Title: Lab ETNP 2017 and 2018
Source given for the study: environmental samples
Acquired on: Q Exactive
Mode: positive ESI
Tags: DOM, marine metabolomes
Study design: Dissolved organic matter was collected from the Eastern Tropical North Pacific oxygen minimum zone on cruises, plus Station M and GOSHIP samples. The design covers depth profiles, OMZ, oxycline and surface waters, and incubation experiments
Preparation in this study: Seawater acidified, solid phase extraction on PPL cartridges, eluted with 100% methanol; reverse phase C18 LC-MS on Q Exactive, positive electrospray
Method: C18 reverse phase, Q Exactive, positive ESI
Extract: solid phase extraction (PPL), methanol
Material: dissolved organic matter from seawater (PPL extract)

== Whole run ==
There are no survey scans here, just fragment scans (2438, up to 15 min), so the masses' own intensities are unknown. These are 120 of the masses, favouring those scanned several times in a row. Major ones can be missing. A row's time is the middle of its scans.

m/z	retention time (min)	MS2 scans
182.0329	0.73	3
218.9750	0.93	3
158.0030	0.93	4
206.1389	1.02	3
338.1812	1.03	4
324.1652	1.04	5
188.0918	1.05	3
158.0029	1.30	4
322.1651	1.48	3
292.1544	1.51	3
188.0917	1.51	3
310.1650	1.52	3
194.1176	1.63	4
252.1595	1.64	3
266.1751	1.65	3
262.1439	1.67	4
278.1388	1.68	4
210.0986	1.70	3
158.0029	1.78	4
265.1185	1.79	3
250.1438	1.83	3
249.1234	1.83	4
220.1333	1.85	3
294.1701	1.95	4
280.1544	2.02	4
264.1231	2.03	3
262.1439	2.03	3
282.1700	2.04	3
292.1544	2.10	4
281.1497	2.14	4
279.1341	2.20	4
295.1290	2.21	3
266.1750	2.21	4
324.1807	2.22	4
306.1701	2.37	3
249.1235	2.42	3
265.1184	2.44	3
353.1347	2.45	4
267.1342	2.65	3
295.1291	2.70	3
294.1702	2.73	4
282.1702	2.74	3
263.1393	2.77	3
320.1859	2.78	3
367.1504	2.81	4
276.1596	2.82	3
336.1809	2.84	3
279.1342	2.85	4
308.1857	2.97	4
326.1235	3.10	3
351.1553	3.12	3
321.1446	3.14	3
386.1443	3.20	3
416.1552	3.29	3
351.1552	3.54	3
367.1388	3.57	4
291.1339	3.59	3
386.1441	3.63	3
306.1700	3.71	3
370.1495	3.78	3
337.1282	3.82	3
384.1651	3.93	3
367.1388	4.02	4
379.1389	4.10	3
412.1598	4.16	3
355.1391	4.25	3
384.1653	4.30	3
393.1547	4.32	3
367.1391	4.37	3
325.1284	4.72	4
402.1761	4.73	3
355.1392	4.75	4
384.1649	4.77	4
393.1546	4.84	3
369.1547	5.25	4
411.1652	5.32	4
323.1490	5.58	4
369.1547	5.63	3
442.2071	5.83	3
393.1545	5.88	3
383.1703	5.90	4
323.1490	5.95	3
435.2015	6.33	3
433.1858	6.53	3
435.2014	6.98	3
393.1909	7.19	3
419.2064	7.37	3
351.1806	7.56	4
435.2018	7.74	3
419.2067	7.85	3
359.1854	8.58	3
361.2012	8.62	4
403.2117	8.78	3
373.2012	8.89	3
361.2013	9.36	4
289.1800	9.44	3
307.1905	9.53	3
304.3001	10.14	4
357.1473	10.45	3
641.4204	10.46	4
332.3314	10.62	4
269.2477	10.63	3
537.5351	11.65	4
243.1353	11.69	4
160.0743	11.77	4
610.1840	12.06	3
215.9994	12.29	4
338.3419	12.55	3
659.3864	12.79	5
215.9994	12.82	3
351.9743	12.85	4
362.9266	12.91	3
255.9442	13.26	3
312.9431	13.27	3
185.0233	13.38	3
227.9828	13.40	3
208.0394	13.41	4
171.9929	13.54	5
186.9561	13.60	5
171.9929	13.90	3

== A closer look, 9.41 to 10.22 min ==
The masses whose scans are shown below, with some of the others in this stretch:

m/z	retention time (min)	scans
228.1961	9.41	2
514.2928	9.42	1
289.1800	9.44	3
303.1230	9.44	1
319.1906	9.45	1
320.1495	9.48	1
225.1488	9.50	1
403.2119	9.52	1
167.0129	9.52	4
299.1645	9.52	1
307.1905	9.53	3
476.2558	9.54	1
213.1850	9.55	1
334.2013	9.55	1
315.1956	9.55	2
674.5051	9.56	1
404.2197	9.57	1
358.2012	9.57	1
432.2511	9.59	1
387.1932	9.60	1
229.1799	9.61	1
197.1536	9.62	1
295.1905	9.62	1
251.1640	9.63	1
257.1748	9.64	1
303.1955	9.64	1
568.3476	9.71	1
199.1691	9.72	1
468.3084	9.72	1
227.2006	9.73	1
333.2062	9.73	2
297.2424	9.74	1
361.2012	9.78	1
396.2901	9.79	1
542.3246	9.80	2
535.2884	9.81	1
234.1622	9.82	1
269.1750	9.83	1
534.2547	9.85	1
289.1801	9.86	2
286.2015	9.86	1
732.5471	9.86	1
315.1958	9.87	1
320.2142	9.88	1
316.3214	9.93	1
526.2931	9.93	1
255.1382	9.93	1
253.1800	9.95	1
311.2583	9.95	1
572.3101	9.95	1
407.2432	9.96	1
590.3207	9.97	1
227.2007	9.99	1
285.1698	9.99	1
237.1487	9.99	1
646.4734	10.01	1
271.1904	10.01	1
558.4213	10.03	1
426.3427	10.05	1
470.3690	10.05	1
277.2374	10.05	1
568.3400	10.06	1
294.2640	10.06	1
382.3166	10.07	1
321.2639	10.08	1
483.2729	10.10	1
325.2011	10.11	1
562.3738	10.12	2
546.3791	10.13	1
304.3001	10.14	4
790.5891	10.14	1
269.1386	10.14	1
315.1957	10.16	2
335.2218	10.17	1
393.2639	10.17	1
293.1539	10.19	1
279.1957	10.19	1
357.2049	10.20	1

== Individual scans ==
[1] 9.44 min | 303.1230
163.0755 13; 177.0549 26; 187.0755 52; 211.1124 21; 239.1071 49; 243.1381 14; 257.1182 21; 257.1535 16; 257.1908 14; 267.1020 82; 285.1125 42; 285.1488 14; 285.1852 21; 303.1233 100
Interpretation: Ion formula C17H19O5+; adduct and structure open.

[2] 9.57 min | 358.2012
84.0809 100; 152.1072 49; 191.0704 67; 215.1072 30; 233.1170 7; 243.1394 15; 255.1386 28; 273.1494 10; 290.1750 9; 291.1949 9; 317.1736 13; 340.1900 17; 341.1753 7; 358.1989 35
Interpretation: Ion formula C21H28NO4+; adduct and structure open.

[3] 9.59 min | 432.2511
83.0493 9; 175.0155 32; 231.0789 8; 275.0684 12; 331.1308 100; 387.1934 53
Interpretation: Mass differences fit C2H7N to 387.1934. Small ions: 83.0493 C5H7O+. Candidate ion formulas, none certain: C21H39NO6P+, score 0.37. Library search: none.

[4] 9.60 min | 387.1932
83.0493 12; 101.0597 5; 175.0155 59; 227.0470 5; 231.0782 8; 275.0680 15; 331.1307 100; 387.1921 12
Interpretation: Mass differences fit C4H8 to 331.1307. Small ions: 101.0597 C5H9O2+, 83.0493 C5H7O+. Candidate ion formulas, none certain: C19H32O6P+, score 0.58; C24H28NaO3+, score 0.10. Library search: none.

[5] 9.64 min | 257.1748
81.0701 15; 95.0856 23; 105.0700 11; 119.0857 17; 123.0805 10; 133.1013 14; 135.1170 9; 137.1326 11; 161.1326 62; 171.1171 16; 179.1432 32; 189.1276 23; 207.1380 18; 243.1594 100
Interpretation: A weak lead: FA 13:2;O2 methyl ester, C14H24O4, [M+H]+.

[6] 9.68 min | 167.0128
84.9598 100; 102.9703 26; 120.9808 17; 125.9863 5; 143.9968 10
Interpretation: Reads as inorganic or metal-containing ion.

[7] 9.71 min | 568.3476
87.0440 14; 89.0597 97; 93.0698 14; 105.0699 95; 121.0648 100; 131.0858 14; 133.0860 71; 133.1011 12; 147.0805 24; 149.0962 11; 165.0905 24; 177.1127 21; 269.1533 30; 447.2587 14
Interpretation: C30H50NO9+; most likely C30H46O9 as [M+NH4]+. No structure assigned.
Possible structures for C30H46O9 [M+NH4]+ (probability): CC(c1ccccc1)c1ccc(OCCOCCOCCOCCOCCOCCOCCOCCO)cc1 (in silico) (0.10) | other (0.90)

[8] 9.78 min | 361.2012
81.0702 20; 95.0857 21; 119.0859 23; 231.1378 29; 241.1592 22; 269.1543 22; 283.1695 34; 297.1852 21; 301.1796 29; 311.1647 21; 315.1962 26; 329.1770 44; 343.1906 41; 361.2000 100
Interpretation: Mass differences fit H2O to 343.1906, CH2O2 to 315.1962, C2H4O2 to 301.1796, CH2O2 + H2O to 297.1852. Ion formula C21H29O5+; adduct and structure open.

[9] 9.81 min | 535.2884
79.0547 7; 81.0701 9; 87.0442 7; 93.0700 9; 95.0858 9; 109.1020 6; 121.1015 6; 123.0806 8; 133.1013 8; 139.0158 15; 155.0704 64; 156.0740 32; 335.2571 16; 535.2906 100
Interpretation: C27H44NaO9+; most likely C27H44O9 as [M+Na]+. No structure assigned. Another ion of the same compound would help confirm this.

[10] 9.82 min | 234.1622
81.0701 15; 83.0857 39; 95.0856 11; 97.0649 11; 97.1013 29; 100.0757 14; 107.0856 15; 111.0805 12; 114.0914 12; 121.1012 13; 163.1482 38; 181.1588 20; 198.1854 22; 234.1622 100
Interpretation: Mass differences fit HCl to 198.1854. Tentatively 12-chlorododecanamide, NC(=O)CCCCCCCCCCCCl or a related isomer (C12H24ClNO, [M+H]+).

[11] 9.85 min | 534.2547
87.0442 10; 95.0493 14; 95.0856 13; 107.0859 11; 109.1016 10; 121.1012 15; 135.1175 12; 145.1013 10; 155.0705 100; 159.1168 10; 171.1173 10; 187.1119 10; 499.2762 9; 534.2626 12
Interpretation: Tentative composition C24H40NO12+.

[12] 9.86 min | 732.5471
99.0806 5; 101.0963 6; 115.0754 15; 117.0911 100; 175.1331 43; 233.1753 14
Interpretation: [M+NH4]+ of C36H74O13, probably PPG (12), CC(O)COC(C)COC(C)COC(C)COC(C)COC(C)COC(C)COC(C)COC(C)COC(C)COC(C)COC(C)CO. Likely class: Organooxygen compounds.
Possible structures for C36H74O13 [M+NH4]+ (probability): PPG (12), CC(O)COC(C)COC(C)COC(C)COC(C)COC(C)COC(C)COC(C)COC(C)COC(C)COC(C)COC(C)CO (0.89) | other (0.11)

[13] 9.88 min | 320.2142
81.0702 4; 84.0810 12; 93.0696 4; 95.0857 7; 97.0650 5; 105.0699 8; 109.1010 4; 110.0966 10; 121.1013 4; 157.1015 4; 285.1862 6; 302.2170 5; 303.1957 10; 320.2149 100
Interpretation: Small ions: 110.0966 C7H12N+, 105.0699 C8H9+, 97.0650 C6H9O+, 95.0857 C7H11+, 84.0810 C5H10N+. Commonly read as 84.0810 (lysine or pipecolate immonium), though other structures fit. No formula scored well. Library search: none.

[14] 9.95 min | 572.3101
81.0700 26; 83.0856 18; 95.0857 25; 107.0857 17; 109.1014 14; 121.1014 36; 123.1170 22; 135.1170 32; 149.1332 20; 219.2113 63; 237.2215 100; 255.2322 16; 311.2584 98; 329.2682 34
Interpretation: Likely the lipid SQMG 16:1 (C25H46O11S, [M+NH4]+).

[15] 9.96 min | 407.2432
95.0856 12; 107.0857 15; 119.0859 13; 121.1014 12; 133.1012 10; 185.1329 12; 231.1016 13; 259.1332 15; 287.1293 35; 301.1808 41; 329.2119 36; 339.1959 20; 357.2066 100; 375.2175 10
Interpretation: Mass differences fit CH4O to 375.2175. C23H35O6+; most likely C23H34O6 as [M+H]+. No structure assigned.

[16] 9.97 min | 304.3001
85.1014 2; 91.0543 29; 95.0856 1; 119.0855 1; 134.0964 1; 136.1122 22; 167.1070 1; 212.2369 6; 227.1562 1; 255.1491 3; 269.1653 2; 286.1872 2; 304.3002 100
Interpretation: C21H38N+; most likely C21H38N as [M]+. No structure assigned. Likely class: Benzene and substituted derivatives.

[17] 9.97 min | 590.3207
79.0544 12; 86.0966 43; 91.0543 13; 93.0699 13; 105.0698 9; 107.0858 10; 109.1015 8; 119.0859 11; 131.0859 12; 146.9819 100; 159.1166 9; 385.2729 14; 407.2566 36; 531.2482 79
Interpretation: Mass differences fit C3H9N to 531.2482. A weak lead: LPC 22:6, C30H50NO7P, [M+Na]+.

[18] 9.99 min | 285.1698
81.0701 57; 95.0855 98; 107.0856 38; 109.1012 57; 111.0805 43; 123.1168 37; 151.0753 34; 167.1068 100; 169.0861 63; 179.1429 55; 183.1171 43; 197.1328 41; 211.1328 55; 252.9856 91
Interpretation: Mass differences fit C6H10O5 to 123.1168. C15H25O5+; most likely C15H24O5 as [M+H]+. No structure assigned.

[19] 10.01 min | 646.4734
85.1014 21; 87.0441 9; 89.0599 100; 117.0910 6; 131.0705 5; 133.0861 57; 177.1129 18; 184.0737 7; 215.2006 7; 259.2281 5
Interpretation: Level 3: related to the [M+NH4]+ ion of Polidocanol, CCCCCCCCCCCCOCCOCCOCCOCCOCCOCCOCCOCCOCCO, with +CH2O2 (+46.0055 Da). That gives C31H64O12 ([M+NH4]+). Treat the relationship as a lead only.

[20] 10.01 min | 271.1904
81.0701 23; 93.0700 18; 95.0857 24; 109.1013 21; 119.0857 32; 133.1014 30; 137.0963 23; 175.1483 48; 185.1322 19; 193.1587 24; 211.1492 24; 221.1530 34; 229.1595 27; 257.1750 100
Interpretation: A weak lead: FA 14:2;O2 methyl ester, C15H26O4, [M+H]+.

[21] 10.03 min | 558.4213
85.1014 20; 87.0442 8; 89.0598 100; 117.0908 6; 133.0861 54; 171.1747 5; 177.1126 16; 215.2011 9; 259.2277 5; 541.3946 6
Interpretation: [M+NH4]+ of C27H56O10; best candidate, uncertain: CCCCCCCCCOCCOCCOCCOCCOCCOCCOCCOCCOCCO. Likely class: Organooxygen compounds.
Possible structures for C27H56O10 [M+NH4]+ (probability): CCCCCCCCCOCCOCCOCCOCCOCCOCCOCCOCCOCCO (0.70) | other (0.30)

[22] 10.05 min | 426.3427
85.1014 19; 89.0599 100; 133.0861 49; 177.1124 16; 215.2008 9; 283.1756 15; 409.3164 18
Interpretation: Mass differences fit NH3 to 409.3164. [M+NH4]+ of C21H44O7; best candidate, uncertain: CCCCCCCCCOCCOCCOCCOCCOCCOCCO. Likely class: Organooxygen compounds.
Possible structures for C21H44O7 [M+NH4]+ (probability): CCCCCCCCCOCCOCCOCCOCCOCCOCCO (0.66) | other (0.34)

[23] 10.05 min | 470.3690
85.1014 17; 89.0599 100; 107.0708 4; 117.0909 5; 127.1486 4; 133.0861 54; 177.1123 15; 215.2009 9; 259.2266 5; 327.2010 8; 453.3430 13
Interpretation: Mass differences fit NH3 to 453.3430. [M+NH4]+ of C23H48O8; best candidate, uncertain: CCCCCCCCCOCCOCCOCCOCCOCCOCCOCCO. Likely class: Organooxygen compounds.
Possible structures for C23H48O8 [M+NH4]+ (probability): CCCCCCCCCOCCOCCOCCOCCOCCOCCOCCO (0.62) | other (0.38)

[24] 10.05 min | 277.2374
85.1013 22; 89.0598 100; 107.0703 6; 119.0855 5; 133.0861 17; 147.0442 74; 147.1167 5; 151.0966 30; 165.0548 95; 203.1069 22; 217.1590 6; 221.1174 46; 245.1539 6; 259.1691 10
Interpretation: [M+H]+ of C15H32O4; best candidate, uncertain: 2-[2-(2-nonoxyethoxy)ethoxy]ethanol, CCCCCCCCCOCCOCCOCCO.

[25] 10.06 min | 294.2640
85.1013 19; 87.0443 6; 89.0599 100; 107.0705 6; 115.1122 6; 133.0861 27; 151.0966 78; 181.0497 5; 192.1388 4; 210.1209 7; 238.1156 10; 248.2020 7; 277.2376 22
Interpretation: Elutes with scan 24, and together they fit one molecule, C15H32O4, as [M+H]+ there and [M+NH4]+ here. Mass differences fit NH3 to 277.2376. [M+NH4]+ of C15H32O4; best candidate, uncertain: 2-[2-(2-nonoxyethoxy)ethoxy]ethanol, CCCCCCCCCOCCOCCOCCO. Likely class: Organooxygen compounds.
Possible structures for C15H32O4 [M+NH4]+ (probability): 2-[2-(2-nonoxyethoxy)ethoxy]ethanol, CCCCCCCCCOCCOCCOCCO (0.55) | 2-[2-[2-(7-methyloctoxy)ethoxy]ethoxy]ethanol, CC(C)CCCCCCOCCOCCOCCO (0.03) | other (0.42)

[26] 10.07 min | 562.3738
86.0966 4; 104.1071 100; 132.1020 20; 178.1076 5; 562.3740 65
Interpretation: Tentatively LDGCC 22:6, CCC=CCC=CCC=CCC=CCC=CCC=CCCC(=O)OCC(O)COC(OCC[N+](C)(C)C)C(=O)[O-] or a related isomer (C32H51NO7, [M+H]+). Likely class: Glycerolipids.

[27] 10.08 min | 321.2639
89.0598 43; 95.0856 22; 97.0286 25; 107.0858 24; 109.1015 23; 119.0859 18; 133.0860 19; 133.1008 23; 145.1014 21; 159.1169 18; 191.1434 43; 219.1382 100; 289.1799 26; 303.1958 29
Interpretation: C17H37O5+; most likely C17H36O5 as [M+H]+. No structure assigned. Likely class: Organooxygen compounds. This scan alone may not settle the call.
Possible structures for C17H36O5 [M+H]+ (probability): 2-[2-[2-(2-nonoxyethoxy)ethoxy]ethoxy]ethanol, CCCCCCCCCOCCOCCOCCOCCO (0.24) | other (0.76)

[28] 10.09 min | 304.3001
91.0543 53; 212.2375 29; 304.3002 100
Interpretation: Benzododecinium, CCCCCCCCCCCC[N+](C)(C)Cc1ccccc1 or a close isomer (C21H38N, [M]+). Likely class: Benzene and substituted derivatives.

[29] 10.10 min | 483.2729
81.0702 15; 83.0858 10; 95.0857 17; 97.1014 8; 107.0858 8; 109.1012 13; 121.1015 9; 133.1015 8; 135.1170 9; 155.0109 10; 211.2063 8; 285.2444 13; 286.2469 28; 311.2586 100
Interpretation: C22H44O9P+; most likely C22H43O9P as [M+H]+. No structure assigned. Likely class: Glycerophospholipids.

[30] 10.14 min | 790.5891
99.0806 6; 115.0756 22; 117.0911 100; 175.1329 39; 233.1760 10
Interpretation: [M+NH4]+ of C39H80O14, probably CC(O)COC(C)COC(C)COC(C)COC(C)COC(C)COC(C)COC(C)COC(C)COC(C)COC(C)COC(C)COC(C)CO. Likely class: Organooxygen compounds.
Possible structures for C39H80O14 [M+NH4]+ (probability): CC(O)COC(C)COC(C)COC(C)COC(C)COC(C)COC(C)COC(C)COC(C)COC(C)COC(C)COC(C)COC(C)CO (0.75) | other (0.25)

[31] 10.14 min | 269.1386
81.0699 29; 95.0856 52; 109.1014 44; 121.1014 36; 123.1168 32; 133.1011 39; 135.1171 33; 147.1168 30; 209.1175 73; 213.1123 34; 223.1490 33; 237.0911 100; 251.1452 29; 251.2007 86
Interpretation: Mass differences fit C2H4O2 to 209.1175. C14H21O5+; most likely C14H20O5 as [M+H]+. No structure assigned.

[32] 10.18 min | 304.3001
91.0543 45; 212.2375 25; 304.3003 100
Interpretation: Benzododecinium, CCCCCCCCCCCC[N+](C)(C)Cc1ccccc1 or a close isomer (C21H38N, [M]+). Likely class: Benzene and substituted derivatives.

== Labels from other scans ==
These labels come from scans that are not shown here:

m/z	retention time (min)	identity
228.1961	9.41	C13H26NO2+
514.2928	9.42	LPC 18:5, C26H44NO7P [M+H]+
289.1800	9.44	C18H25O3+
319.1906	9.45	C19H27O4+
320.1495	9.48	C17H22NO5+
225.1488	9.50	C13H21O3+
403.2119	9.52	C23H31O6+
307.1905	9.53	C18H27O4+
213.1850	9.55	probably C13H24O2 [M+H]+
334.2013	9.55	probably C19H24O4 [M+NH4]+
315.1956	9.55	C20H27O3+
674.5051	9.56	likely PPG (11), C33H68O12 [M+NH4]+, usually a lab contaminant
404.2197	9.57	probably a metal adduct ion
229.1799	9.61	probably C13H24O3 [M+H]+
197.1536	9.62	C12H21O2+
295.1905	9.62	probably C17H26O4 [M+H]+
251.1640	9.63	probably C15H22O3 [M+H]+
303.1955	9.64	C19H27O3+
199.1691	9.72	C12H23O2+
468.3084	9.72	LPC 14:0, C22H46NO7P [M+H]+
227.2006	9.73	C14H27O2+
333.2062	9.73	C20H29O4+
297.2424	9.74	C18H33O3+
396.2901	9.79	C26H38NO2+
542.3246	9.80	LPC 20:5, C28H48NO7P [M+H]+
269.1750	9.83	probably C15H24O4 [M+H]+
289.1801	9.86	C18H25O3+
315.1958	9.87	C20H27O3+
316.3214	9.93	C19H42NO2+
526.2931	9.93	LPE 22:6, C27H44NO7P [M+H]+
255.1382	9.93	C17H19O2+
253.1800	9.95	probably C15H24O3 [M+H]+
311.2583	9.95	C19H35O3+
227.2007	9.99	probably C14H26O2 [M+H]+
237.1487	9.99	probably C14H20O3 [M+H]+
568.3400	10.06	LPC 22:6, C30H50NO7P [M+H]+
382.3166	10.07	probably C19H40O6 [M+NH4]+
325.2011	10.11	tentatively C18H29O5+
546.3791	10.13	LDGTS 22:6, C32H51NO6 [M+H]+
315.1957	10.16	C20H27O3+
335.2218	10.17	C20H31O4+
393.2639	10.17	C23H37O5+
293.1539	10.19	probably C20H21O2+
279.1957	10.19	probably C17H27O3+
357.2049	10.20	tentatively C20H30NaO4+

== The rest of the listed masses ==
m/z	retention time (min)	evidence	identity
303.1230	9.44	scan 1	C17H19O5+
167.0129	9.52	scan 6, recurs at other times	probably an inorganic or metal-containing ion (perhaps background, or a peak's tail)
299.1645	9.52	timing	probably [M+H-H2O]+ of the molecule that gives 334.2013 (C19H24O4)
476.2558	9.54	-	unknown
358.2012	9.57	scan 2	C21H28NO4+
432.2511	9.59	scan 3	unknown
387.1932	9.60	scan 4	unknown
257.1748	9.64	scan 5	tentatively FA 13:2;O2 methyl ester, C14H24O4 [M+H]+
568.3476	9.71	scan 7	probably C30H46O9 [M+NH4]+
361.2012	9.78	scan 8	C21H29O5+
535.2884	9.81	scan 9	probably C27H44O9 [M+Na]+
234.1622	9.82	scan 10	tentatively 12-chlorododecanamide or an isomer, C12H24ClNO [M+H]+
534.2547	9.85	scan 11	tentatively C24H40NO12+
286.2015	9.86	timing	probably [M+NH4]+ of the molecule that gives 269.1750 (C15H24O4)
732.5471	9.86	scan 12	likely PPG (12), C36H74O13 [M+NH4]+, usually a lab contaminant
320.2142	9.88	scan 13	unknown
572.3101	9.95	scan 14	likely SQMG 16:1, C25H46O11S [M+NH4]+
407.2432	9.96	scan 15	probably C23H34O6 [M+H]+
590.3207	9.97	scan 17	tentatively LPC 22:6, C30H50NO7P [M+Na]+
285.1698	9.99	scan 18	probably C15H24O5 [M+H]+
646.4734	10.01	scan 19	probably C31H64O12 [M+NH4]+
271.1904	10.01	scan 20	tentatively FA 14:2;O2 methyl ester, C15H26O4 [M+H]+
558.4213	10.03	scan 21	tentatively CCCCCCCCCOCCOCCOCCOCCOCCOCCOCCOCCOCCO, C27H56O10 [M+NH4]+, usually a lab contaminant
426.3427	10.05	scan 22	tentatively CCCCCCCCCOCCOCCOCCOCCOCCOCCO, C21H44O7 [M+NH4]+, usually a lab contaminant
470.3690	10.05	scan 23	tentatively CCCCCCCCCOCCOCCOCCOCCOCCOCCOCCO, C23H48O8 [M+NH4]+, usually a lab contaminant
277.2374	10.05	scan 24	tentatively 2-[2-(2-nonoxyethoxy)ethoxy]ethanol, C15H32O4 [M+H]+, usually a lab contaminant
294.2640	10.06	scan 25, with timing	probably [M+NH4]+ of the molecule that gives 277.2374 (tentatively 2-[2-(2-nonoxyethoxy)ethoxy]ethanol), usually a lab contaminant
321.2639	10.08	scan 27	probably C17H36O5 [M+H]+
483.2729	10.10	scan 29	probably C22H43O9P [M+H]+
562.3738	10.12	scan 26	tentatively LDGCC 22:6 or an isomer, C32H51NO7 [M+H]+
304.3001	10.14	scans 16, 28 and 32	Benzododecinium or an isomer, C21H38N [M]+, usually a lab contaminant
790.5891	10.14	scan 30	likely CC(O)COC(C)COC(C)COC(C)COC(C)COC(C)COC(C)COC(C)COC(C)COC(C)COC(C)COC(C)COC(C)CO, C39H80O14 [M+NH4]+, usually a lab contaminant
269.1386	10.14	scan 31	probably C14H20O5 [M+H]+

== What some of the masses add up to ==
- At 9.55 min, 2 masses probably come from one molecule, C19H24O4: 334.2013 [M+NH4]+ and 299.1645 [M+H-H2O]+.
- At 9.83 min, 2 masses probably come from one molecule, C15H24O4: 269.1750 [M+H]+ and 286.2015 [M+NH4]+.
- At 10.05 min, 2 masses probably come from one molecule, tentatively 2-[2-(2-nonoxyethoxy)ethoxy]ethanol (C15H32O4), usually a lab contaminant: 277.2374 [M+H]+ and 294.2640 [M+NH4]+.